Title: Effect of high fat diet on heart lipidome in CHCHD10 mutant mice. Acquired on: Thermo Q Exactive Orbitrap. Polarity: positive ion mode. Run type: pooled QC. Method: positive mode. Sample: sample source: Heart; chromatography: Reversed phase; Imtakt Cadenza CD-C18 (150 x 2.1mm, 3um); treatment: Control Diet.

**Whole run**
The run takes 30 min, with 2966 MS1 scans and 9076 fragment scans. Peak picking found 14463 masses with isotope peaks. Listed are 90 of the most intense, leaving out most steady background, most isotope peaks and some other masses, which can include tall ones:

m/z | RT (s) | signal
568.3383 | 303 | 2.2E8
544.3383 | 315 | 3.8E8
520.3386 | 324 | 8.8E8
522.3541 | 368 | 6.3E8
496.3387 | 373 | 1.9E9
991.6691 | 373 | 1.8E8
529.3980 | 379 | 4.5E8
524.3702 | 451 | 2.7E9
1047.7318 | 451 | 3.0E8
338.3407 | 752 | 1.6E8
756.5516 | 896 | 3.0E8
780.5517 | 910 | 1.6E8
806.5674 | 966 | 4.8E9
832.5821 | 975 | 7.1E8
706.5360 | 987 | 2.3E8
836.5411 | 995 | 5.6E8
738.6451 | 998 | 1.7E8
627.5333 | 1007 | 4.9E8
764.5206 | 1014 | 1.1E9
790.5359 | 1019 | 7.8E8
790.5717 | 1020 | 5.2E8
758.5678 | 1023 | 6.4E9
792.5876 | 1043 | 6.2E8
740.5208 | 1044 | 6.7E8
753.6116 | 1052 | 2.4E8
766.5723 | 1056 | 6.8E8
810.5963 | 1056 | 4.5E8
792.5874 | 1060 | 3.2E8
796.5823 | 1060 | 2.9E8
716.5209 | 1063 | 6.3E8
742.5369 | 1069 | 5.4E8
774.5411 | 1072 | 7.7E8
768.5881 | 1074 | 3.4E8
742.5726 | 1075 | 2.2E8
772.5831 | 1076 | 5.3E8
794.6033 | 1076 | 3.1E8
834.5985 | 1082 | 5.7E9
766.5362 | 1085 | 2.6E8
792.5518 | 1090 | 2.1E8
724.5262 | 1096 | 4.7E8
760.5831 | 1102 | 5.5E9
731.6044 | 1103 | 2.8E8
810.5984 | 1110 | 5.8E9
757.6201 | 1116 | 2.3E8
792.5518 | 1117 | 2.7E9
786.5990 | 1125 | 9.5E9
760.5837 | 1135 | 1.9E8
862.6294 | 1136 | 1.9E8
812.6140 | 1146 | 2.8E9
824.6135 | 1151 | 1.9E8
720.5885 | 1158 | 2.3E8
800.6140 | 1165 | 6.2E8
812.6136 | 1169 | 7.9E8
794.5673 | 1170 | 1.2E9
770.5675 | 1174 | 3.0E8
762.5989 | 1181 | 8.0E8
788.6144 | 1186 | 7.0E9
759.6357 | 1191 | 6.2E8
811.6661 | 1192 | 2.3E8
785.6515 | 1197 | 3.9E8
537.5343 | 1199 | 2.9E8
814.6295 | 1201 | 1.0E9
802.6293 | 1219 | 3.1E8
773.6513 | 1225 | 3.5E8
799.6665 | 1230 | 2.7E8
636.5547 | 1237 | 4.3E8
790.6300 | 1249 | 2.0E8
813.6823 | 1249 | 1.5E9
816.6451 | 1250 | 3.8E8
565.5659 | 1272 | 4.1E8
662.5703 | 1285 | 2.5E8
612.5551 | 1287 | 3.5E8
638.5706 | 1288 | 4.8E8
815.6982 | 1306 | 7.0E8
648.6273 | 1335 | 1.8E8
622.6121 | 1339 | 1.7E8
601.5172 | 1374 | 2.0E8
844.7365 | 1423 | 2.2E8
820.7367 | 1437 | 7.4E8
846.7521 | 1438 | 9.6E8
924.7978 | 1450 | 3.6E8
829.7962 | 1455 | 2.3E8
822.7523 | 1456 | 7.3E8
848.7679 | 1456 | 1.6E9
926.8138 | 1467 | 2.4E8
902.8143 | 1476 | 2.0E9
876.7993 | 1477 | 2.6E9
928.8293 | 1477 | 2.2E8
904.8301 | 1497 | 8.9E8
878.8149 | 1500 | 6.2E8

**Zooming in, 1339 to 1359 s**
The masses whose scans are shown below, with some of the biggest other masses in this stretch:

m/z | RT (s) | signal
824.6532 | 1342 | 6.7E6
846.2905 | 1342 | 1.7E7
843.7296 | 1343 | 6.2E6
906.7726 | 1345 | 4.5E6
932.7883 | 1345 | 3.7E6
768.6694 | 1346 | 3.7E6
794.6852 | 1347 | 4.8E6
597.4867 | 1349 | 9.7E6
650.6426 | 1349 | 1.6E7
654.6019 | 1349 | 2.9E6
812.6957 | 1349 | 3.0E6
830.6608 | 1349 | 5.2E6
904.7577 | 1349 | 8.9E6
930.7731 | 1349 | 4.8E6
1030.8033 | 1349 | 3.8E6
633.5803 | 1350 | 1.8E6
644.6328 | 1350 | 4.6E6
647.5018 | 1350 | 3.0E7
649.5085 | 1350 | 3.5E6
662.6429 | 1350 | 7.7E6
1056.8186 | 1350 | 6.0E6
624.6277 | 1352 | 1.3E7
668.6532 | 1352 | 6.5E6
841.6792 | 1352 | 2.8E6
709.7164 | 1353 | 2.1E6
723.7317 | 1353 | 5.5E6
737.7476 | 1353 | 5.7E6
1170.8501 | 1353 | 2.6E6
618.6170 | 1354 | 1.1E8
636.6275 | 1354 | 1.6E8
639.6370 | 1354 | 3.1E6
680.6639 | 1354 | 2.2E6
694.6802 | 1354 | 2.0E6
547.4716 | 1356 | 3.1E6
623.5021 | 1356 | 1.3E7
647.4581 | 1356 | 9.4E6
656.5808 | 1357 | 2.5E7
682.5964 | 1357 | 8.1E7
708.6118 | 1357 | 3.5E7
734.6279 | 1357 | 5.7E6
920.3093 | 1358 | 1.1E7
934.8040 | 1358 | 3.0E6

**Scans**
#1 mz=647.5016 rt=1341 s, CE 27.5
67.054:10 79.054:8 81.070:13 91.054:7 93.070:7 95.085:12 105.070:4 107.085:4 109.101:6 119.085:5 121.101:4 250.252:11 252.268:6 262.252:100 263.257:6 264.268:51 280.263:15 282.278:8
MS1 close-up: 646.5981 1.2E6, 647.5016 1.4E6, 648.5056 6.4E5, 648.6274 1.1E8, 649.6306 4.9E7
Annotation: Best ion formula, uncertain: C43H67O4+. A better scan would help confirm this. Some main peaks are unassigned, so the spectrum may be mixed.

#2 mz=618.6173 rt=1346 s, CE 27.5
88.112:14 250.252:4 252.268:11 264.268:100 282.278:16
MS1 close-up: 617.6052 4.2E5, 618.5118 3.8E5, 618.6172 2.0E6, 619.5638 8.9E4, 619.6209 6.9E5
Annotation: Assigned product ions: 282.278 C18H36NO+, 264.268 C18H34N+, 252.268 C17H34N+, 250.252 C17H32N+, 88.112 C5H14N+. Level 3: Cer 18:1;O2/23:0 | C41H81NO3 | [M+H-H2O]+.

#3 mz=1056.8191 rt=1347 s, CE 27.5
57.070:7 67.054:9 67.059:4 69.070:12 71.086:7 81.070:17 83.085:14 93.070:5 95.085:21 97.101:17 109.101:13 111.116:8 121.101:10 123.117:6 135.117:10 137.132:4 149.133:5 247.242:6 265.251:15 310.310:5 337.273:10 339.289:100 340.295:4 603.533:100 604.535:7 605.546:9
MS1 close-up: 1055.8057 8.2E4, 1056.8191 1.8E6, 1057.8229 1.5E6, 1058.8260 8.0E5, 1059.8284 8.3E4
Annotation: Low-mass fragments fit 109.101 C8H13+, 97.101 C7H13+, 95.085 C7H11+, 83.085 C6H11+, 81.070 C6H9+. No confident formula. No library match.

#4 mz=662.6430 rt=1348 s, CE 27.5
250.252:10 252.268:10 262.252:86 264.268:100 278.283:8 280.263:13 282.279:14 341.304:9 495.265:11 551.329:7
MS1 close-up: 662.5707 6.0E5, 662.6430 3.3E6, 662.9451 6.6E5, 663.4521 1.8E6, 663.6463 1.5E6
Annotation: Assigned ions: 264.268 C18H34N+, 262.252 C18H32N+. Fragments are those of a ceramide. Mass fits Cer 43:2;O2, C43H83NO3, as [M+H]+.

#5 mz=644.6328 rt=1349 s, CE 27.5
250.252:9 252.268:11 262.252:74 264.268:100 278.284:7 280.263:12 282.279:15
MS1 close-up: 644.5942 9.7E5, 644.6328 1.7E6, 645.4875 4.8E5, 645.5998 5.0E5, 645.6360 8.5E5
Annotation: Appears at about the same time as scan 4, and the two masses fit one molecule, C43H83NO3, as [M+H]+ there and [M+H-H2O]+ here. Peaks explained: 282.279 C18H36NO+, 280.263 C18H34NO+, 264.268 C18H34N+, 262.252 C18H32N+, 252.268 C17H34N+, 250.252 C17H32N+. Level 3: Cer 43:2;O2 | C43H83NO3 | [M+H-H2O]+.

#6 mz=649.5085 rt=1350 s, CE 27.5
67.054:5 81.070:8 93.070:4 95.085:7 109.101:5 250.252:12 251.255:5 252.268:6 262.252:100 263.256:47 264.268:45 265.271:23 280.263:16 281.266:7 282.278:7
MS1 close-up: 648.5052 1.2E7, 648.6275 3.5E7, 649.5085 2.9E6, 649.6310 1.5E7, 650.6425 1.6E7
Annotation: Best ion formula, uncertain: C43H67O4+. The selected precursor is its M+2 isotope peak. The spectrum may be mixed.

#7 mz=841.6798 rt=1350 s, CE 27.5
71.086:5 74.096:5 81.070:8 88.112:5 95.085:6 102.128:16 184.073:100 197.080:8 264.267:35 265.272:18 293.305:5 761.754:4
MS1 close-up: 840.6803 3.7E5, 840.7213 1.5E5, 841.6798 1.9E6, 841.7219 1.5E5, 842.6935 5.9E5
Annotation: Low-mass fragments fit 102.128 C6H16N+, 95.085 C7H11+, 88.112 C5H14N+, 81.070 C6H9+, 71.086 C5H11+. No confident formula. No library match.

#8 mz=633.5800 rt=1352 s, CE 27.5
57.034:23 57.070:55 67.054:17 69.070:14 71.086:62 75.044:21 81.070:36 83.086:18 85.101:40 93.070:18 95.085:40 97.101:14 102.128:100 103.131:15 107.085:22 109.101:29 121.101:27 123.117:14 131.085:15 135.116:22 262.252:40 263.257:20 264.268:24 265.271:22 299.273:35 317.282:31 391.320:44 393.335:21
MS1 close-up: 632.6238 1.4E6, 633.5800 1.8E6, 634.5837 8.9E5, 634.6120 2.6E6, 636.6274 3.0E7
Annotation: Fragment formulas: 71.086 C5H11+, 57.070 C4H9+. Best ion formula, uncertain: C41H77O4+. Confidence 0.58.

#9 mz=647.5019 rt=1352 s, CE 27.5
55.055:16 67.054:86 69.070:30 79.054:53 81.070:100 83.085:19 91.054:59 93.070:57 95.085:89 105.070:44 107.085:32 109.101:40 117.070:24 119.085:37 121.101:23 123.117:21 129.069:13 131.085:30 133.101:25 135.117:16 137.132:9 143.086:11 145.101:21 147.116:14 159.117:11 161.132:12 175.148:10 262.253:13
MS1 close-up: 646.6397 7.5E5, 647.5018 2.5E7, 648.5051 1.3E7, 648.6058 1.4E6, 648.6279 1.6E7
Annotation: Peaks explained: 95.085 C7H11+, 93.070 C7H9+, 91.054 C7H7+, 81.070 C6H9+, 79.054 C6H7+, 67.054 C5H7+. Likely formula C43H68O5 ([M+H-H2O]+, ion C43H67O4+). Confidence 0.88.

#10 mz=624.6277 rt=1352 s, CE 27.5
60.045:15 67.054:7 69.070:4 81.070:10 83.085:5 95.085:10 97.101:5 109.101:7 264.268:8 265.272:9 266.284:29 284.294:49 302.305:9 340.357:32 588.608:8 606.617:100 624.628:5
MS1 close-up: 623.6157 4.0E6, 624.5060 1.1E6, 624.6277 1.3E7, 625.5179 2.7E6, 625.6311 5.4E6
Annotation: Losses: H2O (water) to 606.617. [M+H]+ of C40H81NO3. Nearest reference: Cer 40:0;O2; the fit is partial. Sum composition; the individual chains are not resolved. Compound class: ceramide.

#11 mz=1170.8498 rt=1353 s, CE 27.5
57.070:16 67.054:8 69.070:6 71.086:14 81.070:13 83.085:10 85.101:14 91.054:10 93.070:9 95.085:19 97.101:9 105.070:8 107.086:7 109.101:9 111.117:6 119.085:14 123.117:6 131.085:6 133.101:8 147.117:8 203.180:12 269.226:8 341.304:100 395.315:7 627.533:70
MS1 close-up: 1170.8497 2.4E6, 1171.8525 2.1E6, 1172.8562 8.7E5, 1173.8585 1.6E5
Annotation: Low-mass fragments fit 119.085 C9H11+, 95.085 C7H11+, 85.101 C6H13+, 71.086 C5H11+, 57.070 C4H9+. No confident formula. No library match.

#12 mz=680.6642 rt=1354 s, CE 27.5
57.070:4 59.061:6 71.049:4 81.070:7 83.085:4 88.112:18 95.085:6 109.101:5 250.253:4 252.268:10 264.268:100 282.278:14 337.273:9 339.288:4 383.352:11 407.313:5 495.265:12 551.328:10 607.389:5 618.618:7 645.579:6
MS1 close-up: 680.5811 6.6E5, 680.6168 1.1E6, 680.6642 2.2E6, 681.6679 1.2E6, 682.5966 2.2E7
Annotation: Low-mass fragments fit 95.085 C7H11+, 88.112 C5H14N+, 81.070 C6H9+, 59.061 C2H7N2+. Tentative formulas, best first: C42H86N3O3+, score 0.44. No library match. The spectrum may be mixed.

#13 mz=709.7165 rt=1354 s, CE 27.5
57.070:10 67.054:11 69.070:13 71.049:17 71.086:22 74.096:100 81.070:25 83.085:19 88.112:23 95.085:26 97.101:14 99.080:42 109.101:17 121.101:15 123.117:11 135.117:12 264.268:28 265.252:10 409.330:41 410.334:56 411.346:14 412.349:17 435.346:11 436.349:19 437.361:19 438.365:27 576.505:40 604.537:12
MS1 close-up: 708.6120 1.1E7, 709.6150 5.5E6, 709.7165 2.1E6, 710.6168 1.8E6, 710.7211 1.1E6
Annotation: Low-mass fragments fit 99.080 C6H11O+, 95.085 C7H11+, 88.112 C5H14N+, 81.070 C6H9+, 74.096 C4H12N+. No confident formula. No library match. The spectrum may be mixed.

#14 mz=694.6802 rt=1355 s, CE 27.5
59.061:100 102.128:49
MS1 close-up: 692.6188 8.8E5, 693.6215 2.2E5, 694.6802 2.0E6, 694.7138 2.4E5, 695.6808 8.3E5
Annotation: Assigned ions: 102.128 C6H16N+, 59.061 C2H7N2+. Best formula C43H87N3O3 as [M+H]+; not identified further.

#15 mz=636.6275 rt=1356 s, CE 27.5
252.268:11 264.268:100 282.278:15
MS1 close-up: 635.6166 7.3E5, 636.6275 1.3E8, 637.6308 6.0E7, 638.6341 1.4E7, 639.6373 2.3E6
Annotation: ceramide; Cer 18:1;O2/23:0; C41H81NO3; [M+H]+. Double-bond positions are not determined.

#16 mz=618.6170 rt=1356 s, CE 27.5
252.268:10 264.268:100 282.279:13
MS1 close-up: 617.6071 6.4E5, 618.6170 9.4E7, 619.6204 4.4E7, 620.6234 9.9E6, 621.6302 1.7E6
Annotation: Assigned product ions: 282.279 C18H36NO+, 264.268 C18H34N+, 252.268 C17H34N+. The fragments point to ceramide: Cer 18:1;O2/23:0, C41H81NO3, [M+H-H2O]+. Double-bond positions are not determined.

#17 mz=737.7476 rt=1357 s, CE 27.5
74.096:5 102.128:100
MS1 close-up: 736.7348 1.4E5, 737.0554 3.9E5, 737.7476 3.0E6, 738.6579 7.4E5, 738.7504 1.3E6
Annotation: Fragment formulas: 102.128 C6H16N+, 74.096 C4H12N+. C47H97N2O3+ fits the precursor's mass; [M+H]+ of C47H96N2O3. Structure not assigned.

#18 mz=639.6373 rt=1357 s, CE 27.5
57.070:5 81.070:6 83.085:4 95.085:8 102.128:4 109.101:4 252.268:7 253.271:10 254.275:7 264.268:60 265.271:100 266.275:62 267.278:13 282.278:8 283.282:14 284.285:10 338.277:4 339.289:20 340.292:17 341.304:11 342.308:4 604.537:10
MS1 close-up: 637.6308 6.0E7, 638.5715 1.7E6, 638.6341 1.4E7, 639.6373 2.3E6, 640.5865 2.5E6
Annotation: Low-mass fragments fit 95.085 C7H11+, 81.070 C6H9+. No confident formula. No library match.

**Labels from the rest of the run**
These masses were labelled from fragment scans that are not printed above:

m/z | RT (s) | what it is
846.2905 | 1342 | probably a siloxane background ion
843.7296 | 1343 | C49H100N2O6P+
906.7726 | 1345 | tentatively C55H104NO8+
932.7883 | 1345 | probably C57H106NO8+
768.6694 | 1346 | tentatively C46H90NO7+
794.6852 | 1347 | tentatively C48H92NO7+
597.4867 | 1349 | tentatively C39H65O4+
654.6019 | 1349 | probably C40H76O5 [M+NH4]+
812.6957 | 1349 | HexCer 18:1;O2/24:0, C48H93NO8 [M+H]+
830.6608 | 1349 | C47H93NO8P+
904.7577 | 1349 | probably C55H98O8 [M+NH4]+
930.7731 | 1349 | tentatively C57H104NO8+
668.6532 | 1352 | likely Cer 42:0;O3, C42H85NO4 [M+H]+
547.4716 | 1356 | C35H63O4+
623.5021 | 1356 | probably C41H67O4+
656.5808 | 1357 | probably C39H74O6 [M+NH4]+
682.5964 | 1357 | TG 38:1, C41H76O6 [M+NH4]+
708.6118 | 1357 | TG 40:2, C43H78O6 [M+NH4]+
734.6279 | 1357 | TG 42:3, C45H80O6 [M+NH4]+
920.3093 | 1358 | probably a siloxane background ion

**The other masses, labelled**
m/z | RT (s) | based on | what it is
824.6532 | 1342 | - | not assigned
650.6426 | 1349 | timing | probably [M+H-H2O]+ of the molecule that gives 668.6532 (likely Cer 42:0;O3)
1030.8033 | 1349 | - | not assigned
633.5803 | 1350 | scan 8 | tentatively C41H77O4+
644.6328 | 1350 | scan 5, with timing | probably [M+H-H2O]+ of the molecule that gives 662.6429 (Cer 43:2;O2)
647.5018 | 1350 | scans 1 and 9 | probably C43H68O5 [M+H-H2O]+
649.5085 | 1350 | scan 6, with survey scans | probably an isotope peak of 647.5018
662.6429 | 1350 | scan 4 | Cer 43:2;O2, C43H83NO3 [M+H]+
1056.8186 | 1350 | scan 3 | not assigned
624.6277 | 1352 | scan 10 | tentatively Cer 40:0;O2 or an isomer, C40H81NO3 [M+H]+
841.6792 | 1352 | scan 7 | not assigned
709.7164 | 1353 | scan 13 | not assigned
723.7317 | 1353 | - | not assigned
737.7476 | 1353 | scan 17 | probably C47H96N2O3 [M+H]+
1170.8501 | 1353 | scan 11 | not assigned
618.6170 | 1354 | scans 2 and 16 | Cer 18:1;O2/23:0, C41H81NO3 [M+H-H2O]+
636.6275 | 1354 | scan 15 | Cer 18:1;O2/23:0, C41H81NO3 [M+H]+
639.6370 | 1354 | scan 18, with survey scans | probably an isotope peak of 636.6275
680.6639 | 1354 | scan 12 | not assigned
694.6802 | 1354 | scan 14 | probably C43H87N3O3 [M+H]+
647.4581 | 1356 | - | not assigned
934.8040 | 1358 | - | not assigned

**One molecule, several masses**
- At 1350 s, 2 masses probably come from one molecule, Cer 43:2;O2 (C43H83NO3): 662.6429 [M+H]+ and 644.6328 [M+H-H2O]+.
- At 1352 s, 2 masses probably come from one molecule, likely Cer 42:0;O3 (C42H85NO4): 668.6532 [M+H]+ and 650.6426 [M+H-H2O]+.